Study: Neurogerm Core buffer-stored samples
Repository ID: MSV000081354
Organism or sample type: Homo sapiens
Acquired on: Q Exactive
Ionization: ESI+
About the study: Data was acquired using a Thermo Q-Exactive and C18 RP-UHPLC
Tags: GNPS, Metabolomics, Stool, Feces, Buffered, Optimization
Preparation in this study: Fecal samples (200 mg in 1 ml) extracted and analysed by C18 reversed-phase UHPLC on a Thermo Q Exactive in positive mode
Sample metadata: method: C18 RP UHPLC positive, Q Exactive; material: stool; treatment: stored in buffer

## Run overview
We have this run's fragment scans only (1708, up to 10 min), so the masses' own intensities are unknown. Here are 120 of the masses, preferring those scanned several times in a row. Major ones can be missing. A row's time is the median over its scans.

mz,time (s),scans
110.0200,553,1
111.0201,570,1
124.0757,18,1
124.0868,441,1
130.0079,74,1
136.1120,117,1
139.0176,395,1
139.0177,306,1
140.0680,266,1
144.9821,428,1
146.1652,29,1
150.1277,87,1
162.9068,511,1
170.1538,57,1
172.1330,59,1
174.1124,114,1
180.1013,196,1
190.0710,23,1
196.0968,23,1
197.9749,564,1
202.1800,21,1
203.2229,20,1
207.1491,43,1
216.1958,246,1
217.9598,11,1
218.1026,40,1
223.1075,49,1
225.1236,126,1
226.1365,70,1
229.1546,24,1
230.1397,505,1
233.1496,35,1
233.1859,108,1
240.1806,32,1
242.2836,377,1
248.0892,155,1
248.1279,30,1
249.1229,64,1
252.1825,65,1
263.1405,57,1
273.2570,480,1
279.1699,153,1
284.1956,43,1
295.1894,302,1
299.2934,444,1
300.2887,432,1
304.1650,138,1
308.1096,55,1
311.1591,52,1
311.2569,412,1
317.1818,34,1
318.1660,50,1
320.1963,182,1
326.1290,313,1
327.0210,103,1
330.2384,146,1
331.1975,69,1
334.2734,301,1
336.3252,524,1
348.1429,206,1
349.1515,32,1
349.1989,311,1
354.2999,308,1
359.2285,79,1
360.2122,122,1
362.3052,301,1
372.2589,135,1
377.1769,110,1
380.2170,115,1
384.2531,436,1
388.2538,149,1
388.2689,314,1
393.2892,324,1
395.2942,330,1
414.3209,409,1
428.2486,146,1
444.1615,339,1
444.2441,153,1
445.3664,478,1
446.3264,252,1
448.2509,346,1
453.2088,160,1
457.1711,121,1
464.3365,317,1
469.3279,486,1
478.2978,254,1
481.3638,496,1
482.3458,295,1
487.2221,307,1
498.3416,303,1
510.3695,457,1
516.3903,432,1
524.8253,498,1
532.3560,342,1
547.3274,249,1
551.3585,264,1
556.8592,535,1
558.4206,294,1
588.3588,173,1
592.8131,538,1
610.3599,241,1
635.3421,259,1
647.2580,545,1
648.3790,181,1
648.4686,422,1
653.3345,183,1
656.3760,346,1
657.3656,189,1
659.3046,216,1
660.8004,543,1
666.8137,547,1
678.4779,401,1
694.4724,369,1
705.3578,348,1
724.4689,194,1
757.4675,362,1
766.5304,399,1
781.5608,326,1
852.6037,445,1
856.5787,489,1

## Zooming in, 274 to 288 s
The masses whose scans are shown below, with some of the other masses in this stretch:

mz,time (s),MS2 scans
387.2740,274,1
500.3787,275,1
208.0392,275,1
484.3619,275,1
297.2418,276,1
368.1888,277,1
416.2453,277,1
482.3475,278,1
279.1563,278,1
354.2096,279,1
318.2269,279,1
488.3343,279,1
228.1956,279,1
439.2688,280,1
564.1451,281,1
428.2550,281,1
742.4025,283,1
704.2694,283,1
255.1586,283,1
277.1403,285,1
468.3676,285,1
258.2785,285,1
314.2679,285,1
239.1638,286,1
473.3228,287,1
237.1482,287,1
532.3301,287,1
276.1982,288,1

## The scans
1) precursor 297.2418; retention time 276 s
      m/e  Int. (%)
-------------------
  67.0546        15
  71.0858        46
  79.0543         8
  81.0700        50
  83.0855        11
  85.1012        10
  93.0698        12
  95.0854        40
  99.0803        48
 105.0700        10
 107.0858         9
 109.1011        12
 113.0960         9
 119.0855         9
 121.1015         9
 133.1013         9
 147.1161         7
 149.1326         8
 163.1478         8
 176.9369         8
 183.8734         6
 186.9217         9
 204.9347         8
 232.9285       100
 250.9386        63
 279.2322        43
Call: The ion is C18H33O3+. Estimated probability 0.97.
Fragment ions: 279.2322 C18H31O2+ (H2O lost); 163.1478 C12H19+; 149.1326 C11H17+; 147.1161 C11H15+; 133.1013 C10H13+; 121.1015 C9H13+; 119.0855 C9H11+; 113.0960 C7H13O+; 109.1011 C8H13+; 107.0858 C8H11+; 105.0700 C8H9+; 99.0803 C6H11O+; 95.0854 C7H11+; 93.0698 C7H9+; 85.1012 C6H13+; 83.0855 C6H11+; 81.0700 C6H9+; 79.0543 C6H7+; 71.0858 C5H11+; 67.0546 C5H7+

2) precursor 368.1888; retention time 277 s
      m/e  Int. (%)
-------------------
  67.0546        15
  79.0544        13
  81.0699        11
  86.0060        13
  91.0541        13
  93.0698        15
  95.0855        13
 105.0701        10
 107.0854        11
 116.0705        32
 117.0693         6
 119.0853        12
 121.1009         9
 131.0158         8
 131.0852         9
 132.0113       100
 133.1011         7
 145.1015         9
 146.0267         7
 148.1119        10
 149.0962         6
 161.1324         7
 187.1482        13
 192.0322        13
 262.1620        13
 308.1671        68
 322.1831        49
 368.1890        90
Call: C19H30NO4S+; most likely C19H29NO4S as [M+H]+. No structure assigned. Estimated probability 0.91.
Fragment ions: 368.1890 C19H30NO4S+ (precursor); 322.1831 C18H28NO2S+ (CH2O2 lost); 308.1671 C17H26NO2S+ (C2H4O2 lost); 262.1620 C16H24NS+; 192.0322 C6H10NO4S+; 187.1482 C14H19+; 161.1324 C12H17+; 149.0962 C10H13O+; 148.1119 C10H14N+; 146.0267 C5H8NO2S+; 145.1015 C11H13+; 133.1011 C10H13+; 132.0113 C4H6NO2S+; 131.0852 C10H11+; 131.0158 C5H7O2S+; 121.1009 C9H13+; 119.0853 C9H11+; 117.0693 C9H9+; 116.0705 C5H10NO2+; 107.0854 C8H11+; 105.0701 C8H9+; 95.0855 C7H11+; 93.0698 C7H9+; 91.0541 C7H7+; 86.0060 C3H4NS+; 81.0699 C6H9+; 79.0544 C6H7+; 67.0546 C5H7+

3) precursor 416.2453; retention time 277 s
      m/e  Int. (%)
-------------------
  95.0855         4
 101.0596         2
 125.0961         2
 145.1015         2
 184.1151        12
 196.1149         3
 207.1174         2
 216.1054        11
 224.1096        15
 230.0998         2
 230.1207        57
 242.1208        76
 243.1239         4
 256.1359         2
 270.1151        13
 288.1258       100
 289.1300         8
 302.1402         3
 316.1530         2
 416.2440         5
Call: Tentative formulas, best first: C21H38NO5S+, score 0.78. The first would be C21H37NO5S as [M+H]+. Under C21H38NO5S+: peaks explained: 288.1258 C13H22NO4S+, 270.1151 C13H20NO3S+, 242.1208 C12H20NO2S+, 230.1207 C11H20NO2S+, 224.1096 C12H18NOS+, 216.1054 C10H18NO2S+, 184.1151 C10H18NS+.

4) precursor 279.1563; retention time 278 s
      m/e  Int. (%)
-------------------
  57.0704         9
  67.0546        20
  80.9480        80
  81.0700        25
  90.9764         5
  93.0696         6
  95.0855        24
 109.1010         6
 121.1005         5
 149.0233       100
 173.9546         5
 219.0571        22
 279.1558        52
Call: Tentative composition C14H24NaO4+. This spectrum alone may not be enough to confirm it.

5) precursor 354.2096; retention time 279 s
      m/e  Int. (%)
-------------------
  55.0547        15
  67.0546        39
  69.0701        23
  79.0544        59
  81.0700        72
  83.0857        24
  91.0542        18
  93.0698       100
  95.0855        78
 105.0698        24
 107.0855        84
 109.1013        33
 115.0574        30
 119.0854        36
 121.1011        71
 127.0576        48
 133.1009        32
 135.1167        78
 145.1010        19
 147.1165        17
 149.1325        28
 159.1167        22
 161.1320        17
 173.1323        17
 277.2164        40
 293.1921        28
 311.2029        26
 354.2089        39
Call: Tentative composition C19H32NO3S+. Estimated probability 0.70.
Fragment ions: 354.2089 C19H32NO3S+ (precursor); 311.2029 C18H31O2S+ (HNCO lost); 293.1921 C18H29OS+ (CH3NO2 lost); 277.2164 C18H29O2+ (CH3NOS lost); 173.1323 C13H17+; 161.1320 C12H17+; 159.1167 C12H15+; 149.1325 C11H17+; 147.1165 C11H15+; 145.1010 C11H13+; 135.1167 C10H15+; 133.1009 C10H13+; 127.0576 C7H11S+; 121.1011 C9H13+; 119.0854 C9H11+; 115.0574 C6H11S+; 109.1013 C8H13+; 107.0855 C8H11+; 105.0698 C8H9+; 95.0855 C7H11+; 93.0698 C7H9+; 91.0542 C7H7+; 83.0857 C6H11+; 81.0700 C6H9+; 79.0544 C6H7+; 69.0701 C5H9+; 67.0546 C5H7+; 55.0547 C4H7+

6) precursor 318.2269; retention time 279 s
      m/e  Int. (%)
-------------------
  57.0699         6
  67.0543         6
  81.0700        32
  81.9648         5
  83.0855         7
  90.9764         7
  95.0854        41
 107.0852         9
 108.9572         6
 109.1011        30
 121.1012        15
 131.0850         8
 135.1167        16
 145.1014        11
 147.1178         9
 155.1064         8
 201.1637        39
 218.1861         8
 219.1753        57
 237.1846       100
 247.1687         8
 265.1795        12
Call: C16H32NO5+; most likely C16H28O5 as [M+NH4]+. No structure assigned. Estimated probability 0.94.
Fragment ions: 265.1795 C16H25O3+ (2 H2O + NH3 lost); 247.1687 C16H23O2+; 237.1846 C15H25O2+; 219.1753 C15H23O+; 201.1637 C15H21+; 155.1064 C9H15O2+; 145.1014 C11H13+; 135.1167 C10H15+; 131.0850 C10H11+; 121.1012 C9H13+; 109.1011 C8H13+; 107.0852 C8H11+; 95.0854 C7H11+; 83.0855 C6H11+; 81.0700 C6H9+; 67.0543 C5H7+; 57.0699 C4H9+

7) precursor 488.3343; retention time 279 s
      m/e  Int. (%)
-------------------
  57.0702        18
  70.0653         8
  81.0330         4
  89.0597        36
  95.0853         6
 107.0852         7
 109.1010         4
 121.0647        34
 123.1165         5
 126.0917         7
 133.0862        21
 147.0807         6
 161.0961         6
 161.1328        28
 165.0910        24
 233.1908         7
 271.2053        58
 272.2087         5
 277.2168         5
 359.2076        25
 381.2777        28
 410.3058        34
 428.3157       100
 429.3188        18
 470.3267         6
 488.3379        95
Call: C29H46NO5+; most likely C29H45NO5 as [M+H]+. No structure assigned. Estimated probability 0.89. Likely class: Steroids and steroid derivatives.
Fragment ions: 488.3379 C29H46NO5+ (precursor); 470.3267 C29H44NO4+ (H2O lost); 428.3157 C27H42NO3+ (C2H4O2 lost); 410.3058 C27H40NO2+ (C2H6O3 lost); 381.2777 C26H37O2+; 359.2076 C21H29NO4+•; 277.2168 C18H29O2+; 271.2053 C19H27O+; 233.1908 C16H25O+; 165.0910 C10H13O2+; 161.1328 C12H17+; 161.0961 C11H13O+; 147.0807 C10H11O+; 126.0917 C7H12NO+; 123.1165 C9H15+; 121.0647 C8H9O+; 109.1010 C8H13+; 107.0852 C8H11+; 95.0853 C7H11+; 81.0330 C5H5O+; 70.0653 C4H8N+; 57.0702 C4H9+

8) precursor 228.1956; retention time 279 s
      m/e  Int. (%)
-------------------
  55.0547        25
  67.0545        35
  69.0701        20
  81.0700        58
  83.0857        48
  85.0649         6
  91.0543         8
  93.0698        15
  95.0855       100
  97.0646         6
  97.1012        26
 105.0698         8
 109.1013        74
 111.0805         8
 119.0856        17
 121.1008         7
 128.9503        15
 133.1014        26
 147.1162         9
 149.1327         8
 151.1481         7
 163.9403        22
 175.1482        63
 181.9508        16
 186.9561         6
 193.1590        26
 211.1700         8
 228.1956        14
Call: The ion is C13H26NO2+. Estimated probability 1.00.
Fragment ions: 228.1956 C13H26NO2+ (precursor); 211.1700 C13H23O2+ (NH3 lost); 193.1590 C13H21O+ (H2O + NH3 lost); 175.1482 C13H19+ (2 H2O + NH3 lost); 151.1481 C11H19+ (C2H7NO2 lost); 149.1327 C11H17+; 147.1162 C11H15+; 133.1014 C10H13+; 121.1008 C9H13+; 119.0856 C9H11+; 111.0805 C7H11O+; 109.1013 C8H13+; 105.0698 C8H9+; 97.1012 C7H13+; 97.0646 C6H9O+; 95.0855 C7H11+; 93.0698 C7H9+; 91.0543 C7H7+; 85.0649 C5H9O+; 83.0857 C6H11+; 81.0700 C6H9+; 69.0701 C5H9+; 67.0545 C5H7+; 55.0547 C4H7+

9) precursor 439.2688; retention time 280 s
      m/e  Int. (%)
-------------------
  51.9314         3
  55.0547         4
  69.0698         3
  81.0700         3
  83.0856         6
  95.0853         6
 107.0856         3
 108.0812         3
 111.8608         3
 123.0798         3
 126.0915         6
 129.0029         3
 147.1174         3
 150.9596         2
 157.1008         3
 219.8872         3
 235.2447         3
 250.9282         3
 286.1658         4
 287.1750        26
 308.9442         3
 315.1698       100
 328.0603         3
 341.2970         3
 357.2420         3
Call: Tentative composition C24H39O7+. This spectrum alone may not be enough to confirm it. Some main peaks are unassigned, so the spectrum may be mixed.

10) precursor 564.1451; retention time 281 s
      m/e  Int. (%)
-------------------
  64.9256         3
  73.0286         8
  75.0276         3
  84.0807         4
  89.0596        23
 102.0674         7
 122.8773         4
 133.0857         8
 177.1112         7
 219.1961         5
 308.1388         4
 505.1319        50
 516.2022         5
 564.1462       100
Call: Low-mass fragments fit 89.0596 C4H9O2+, 84.0807 C5H10N+, 73.0286 C3H5O2+. Tentative formulas, best first: C27H27NNaO11+, score 0.12.

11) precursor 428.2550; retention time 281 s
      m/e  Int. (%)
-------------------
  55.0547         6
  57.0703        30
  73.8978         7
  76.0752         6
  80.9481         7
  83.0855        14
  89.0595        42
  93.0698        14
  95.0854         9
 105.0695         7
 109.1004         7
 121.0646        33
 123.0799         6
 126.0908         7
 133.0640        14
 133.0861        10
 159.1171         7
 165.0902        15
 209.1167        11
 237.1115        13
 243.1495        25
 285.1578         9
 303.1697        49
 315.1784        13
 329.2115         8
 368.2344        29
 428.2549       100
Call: Tentative composition C24H34N3O4+. A better scan would help confirm this. Estimated probability 0.74.
Fragment ions: 428.2549 C24H34N3O4+ (precursor); 329.2115 C21H29O3+ (C3H5N3O lost); 303.1697 C17H23N2O3+; 243.1495 C15H19N2O+; 237.1115 C13H17O4+; 209.1167 C12H17O3+; 165.0902 C10H13O2+; 159.1171 C12H15+; 133.0640 C9H9O+; 126.0908 C7H12NO+; 123.0799 C8H11O+; 121.0646 C8H9O+; 109.1004 C8H13+; 105.0695 C8H9+; 95.0854 C7H11+; 93.0698 C7H9+; 83.0855 C6H11+; 76.0752 C3H10NO+; 57.0703 C4H9+; 55.0547 C4H7+

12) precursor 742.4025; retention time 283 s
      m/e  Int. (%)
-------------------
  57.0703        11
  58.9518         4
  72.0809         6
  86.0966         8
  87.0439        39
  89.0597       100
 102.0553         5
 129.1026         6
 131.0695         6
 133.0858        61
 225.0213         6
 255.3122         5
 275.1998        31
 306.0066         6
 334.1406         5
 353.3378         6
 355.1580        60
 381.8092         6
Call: Low-mass fragments fit 129.1026 C6H13N2O+, 102.0553 C4H8NO2+, 89.0597 C4H9O2+, 87.0439 C4H7O2+, 86.0966 C5H12N+, 72.0809 C4H10N+, 57.0703 C4H9+.

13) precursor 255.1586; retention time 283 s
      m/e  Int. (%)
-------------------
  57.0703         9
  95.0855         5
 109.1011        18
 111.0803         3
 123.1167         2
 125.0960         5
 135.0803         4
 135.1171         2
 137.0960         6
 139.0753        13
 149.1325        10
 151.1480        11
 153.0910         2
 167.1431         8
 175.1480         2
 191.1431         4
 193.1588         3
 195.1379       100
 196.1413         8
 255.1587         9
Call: The ion is C14H23O4+. Estimated probability 0.99.
Fragment ions: 255.1587 C14H23O4+ (precursor); 195.1379 C12H19O2+ (C2H4O2 lost); 167.1431 C11H19O+ (C3H4O3 lost); 151.1480 C11H19+; 149.1325 C11H17+; 139.0753 C8H11O2+; 137.0960 C9H13O+; 125.0960 C8H13O+; 109.1011 C8H13+; 95.0855 C7H11+; 57.0703 C4H9+

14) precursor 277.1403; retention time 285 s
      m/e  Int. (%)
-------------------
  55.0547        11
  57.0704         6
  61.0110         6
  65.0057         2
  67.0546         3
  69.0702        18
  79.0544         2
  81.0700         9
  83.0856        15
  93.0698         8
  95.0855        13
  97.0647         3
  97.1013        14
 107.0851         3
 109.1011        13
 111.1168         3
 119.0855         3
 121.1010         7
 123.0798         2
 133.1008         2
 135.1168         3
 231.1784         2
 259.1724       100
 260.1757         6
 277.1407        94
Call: The ion is C14H22NaO4+. Another ion of the same compound would help confirm this.

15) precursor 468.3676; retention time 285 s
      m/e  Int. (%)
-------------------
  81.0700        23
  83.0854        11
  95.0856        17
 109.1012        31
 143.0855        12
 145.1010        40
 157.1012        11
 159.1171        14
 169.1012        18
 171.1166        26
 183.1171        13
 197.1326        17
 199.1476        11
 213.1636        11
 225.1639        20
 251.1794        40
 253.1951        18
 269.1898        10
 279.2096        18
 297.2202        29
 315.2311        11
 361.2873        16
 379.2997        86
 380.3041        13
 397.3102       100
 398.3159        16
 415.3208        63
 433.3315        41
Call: C27H50NO5+; most likely C27H46O5 as [M+NH4]+. No structure assigned. Estimated probability 0.95. Likely class: Steroids and steroid derivatives.
Fragment ions: 433.3315 C27H45O4+ (H2O + NH3 lost); 415.3208 C27H43O3+ (2 H2O + NH3 lost); 397.3102 C27H41O2+; 379.2997 C27H39O+; 253.1951 C19H25+; 251.1794 C19H23+; 225.1639 C17H21+; 213.1636 C16H21+; 199.1476 C15H19+; 197.1326 C15H17+; 183.1171 C14H15+; 171.1166 C13H15+; 169.1012 C13H13+; 159.1171 C12H15+; 157.1012 C12H13+; 145.1010 C11H13+; 143.0855 C11H11+; 109.1012 C8H13+; 95.0856 C7H11+; 83.0854 C6H11+; 81.0700 C6H9+

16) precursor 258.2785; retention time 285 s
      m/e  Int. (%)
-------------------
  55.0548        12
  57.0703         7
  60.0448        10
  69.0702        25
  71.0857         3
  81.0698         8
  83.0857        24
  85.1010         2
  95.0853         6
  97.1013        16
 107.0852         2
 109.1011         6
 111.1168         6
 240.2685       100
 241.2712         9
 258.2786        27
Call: C16H36NO+; most likely C16H35NO as [M+H]+. No structure assigned. Estimated probability 0.97.
Fragment ions: 258.2786 C16H36NO+ (precursor); 240.2685 C16H34N+ (H2O lost); 111.1168 C8H15+; 109.1011 C8H13+; 97.1013 C7H13+; 95.0853 C7H11+; 83.0857 C6H11+; 81.0698 C6H9+; 69.0702 C5H9+; 60.0448 C2H6NO+; 57.0703 C4H9+; 55.0548 C4H7+
Ranked candidates for C16H35NO [M+H]+: 1-aminohexadecan-2-ol, CCCCCCCCCCCCCCC(O)CN, p=0.22; CCCCCCCCCCCCC(O)CCCN (in silico), p=0.03; something else, p=0.75

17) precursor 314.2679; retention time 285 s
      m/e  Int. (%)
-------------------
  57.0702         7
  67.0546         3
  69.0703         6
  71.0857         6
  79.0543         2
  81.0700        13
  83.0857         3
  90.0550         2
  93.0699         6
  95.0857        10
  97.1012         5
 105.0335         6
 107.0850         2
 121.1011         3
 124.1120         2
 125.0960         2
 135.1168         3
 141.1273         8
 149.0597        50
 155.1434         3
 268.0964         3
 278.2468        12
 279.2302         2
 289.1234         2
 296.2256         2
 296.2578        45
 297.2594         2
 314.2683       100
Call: Tentative composition C18H36NO3+. Estimated probability 0.74.
Fragment ions: 314.2683 C18H36NO3+ (precursor); 296.2578 C18H34NO2+ (H2O lost); 278.2468 C18H32NO+ (2 H2O lost); 155.1434 C10H19O+; 141.1273 C9H17O+; 135.1168 C10H15+; 125.0960 C8H13O+; 121.1011 C9H13+; 107.0850 C8H11+; 105.0335 C7H5O+; 97.1012 C7H13+; 95.0857 C7H11+; 93.0699 C7H9+; 83.0857 C6H11+; 81.0700 C6H9+; 71.0857 C5H11+; 69.0703 C5H9+; 67.0546 C5H7+; 57.0702 C4H9+

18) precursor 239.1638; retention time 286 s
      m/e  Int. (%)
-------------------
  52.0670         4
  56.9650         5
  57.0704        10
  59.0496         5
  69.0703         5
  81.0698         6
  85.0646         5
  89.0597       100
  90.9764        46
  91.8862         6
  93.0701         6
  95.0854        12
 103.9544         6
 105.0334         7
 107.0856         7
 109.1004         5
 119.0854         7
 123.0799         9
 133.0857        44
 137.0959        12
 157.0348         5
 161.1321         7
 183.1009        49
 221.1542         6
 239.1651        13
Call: C14H23O3+; most likely C14H22O3 as [M+H]+. No structure assigned. Estimated probability 0.87.
Fragment ions: 239.1651 C14H23O3+ (precursor); 221.1542 C14H21O2+ (H2O lost); 183.1009 C10H15O3+ (C4H8 lost); 161.1321 C12H17+ (C2H6O3 lost); 137.0959 C9H13O+; 123.0799 C8H11O+; 119.0854 C9H11+; 109.1004 C8H13+; 107.0856 C8H11+; 105.0334 C7H5O+; 95.0854 C7H11+; 93.0701 C7H9+; 85.0646 C5H9O+; 81.0698 C6H9+; 69.0703 C5H9+; 59.0496 C3H7O+; 57.0704 C4H9+

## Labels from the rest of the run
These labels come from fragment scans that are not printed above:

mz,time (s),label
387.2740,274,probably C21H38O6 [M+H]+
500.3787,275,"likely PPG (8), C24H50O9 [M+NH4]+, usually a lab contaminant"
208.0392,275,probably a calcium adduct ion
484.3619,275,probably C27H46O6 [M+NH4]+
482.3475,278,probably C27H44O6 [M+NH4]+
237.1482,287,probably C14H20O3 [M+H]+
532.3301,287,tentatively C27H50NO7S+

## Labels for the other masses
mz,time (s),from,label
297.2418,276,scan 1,C18H33O3+
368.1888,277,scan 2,probably C19H29NO4S [M+H]+
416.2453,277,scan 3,not assigned
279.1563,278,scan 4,tentatively C14H24NaO4+
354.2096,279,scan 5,tentatively C19H32NO3S+
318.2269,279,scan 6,probably C16H28O5 [M+NH4]+
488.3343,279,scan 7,probably C29H45NO5 [M+H]+
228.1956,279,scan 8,C13H26NO2+
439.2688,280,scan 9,tentatively C24H39O7+ (the spectrum may be mixed)
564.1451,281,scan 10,not assigned
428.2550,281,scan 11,tentatively C24H34N3O4+
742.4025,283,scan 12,not assigned
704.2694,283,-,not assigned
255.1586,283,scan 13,C14H23O4+
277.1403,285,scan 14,probably C14H22NaO4+
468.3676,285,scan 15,probably C27H46O5 [M+NH4]+
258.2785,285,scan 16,probably C16H35NO [M+H]+
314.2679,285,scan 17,tentatively C18H36NO3+
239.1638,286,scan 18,probably C14H22O3 [M+H]+
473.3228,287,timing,probably [M+Na]+ of the molecule that gives 468.3676 (C27H46O5)
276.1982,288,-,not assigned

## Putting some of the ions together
- At 285 s, 2 masses probably come from one molecule, C27H46O5: 468.3676 [M+NH4]+ and 473.3228 [M+Na]+.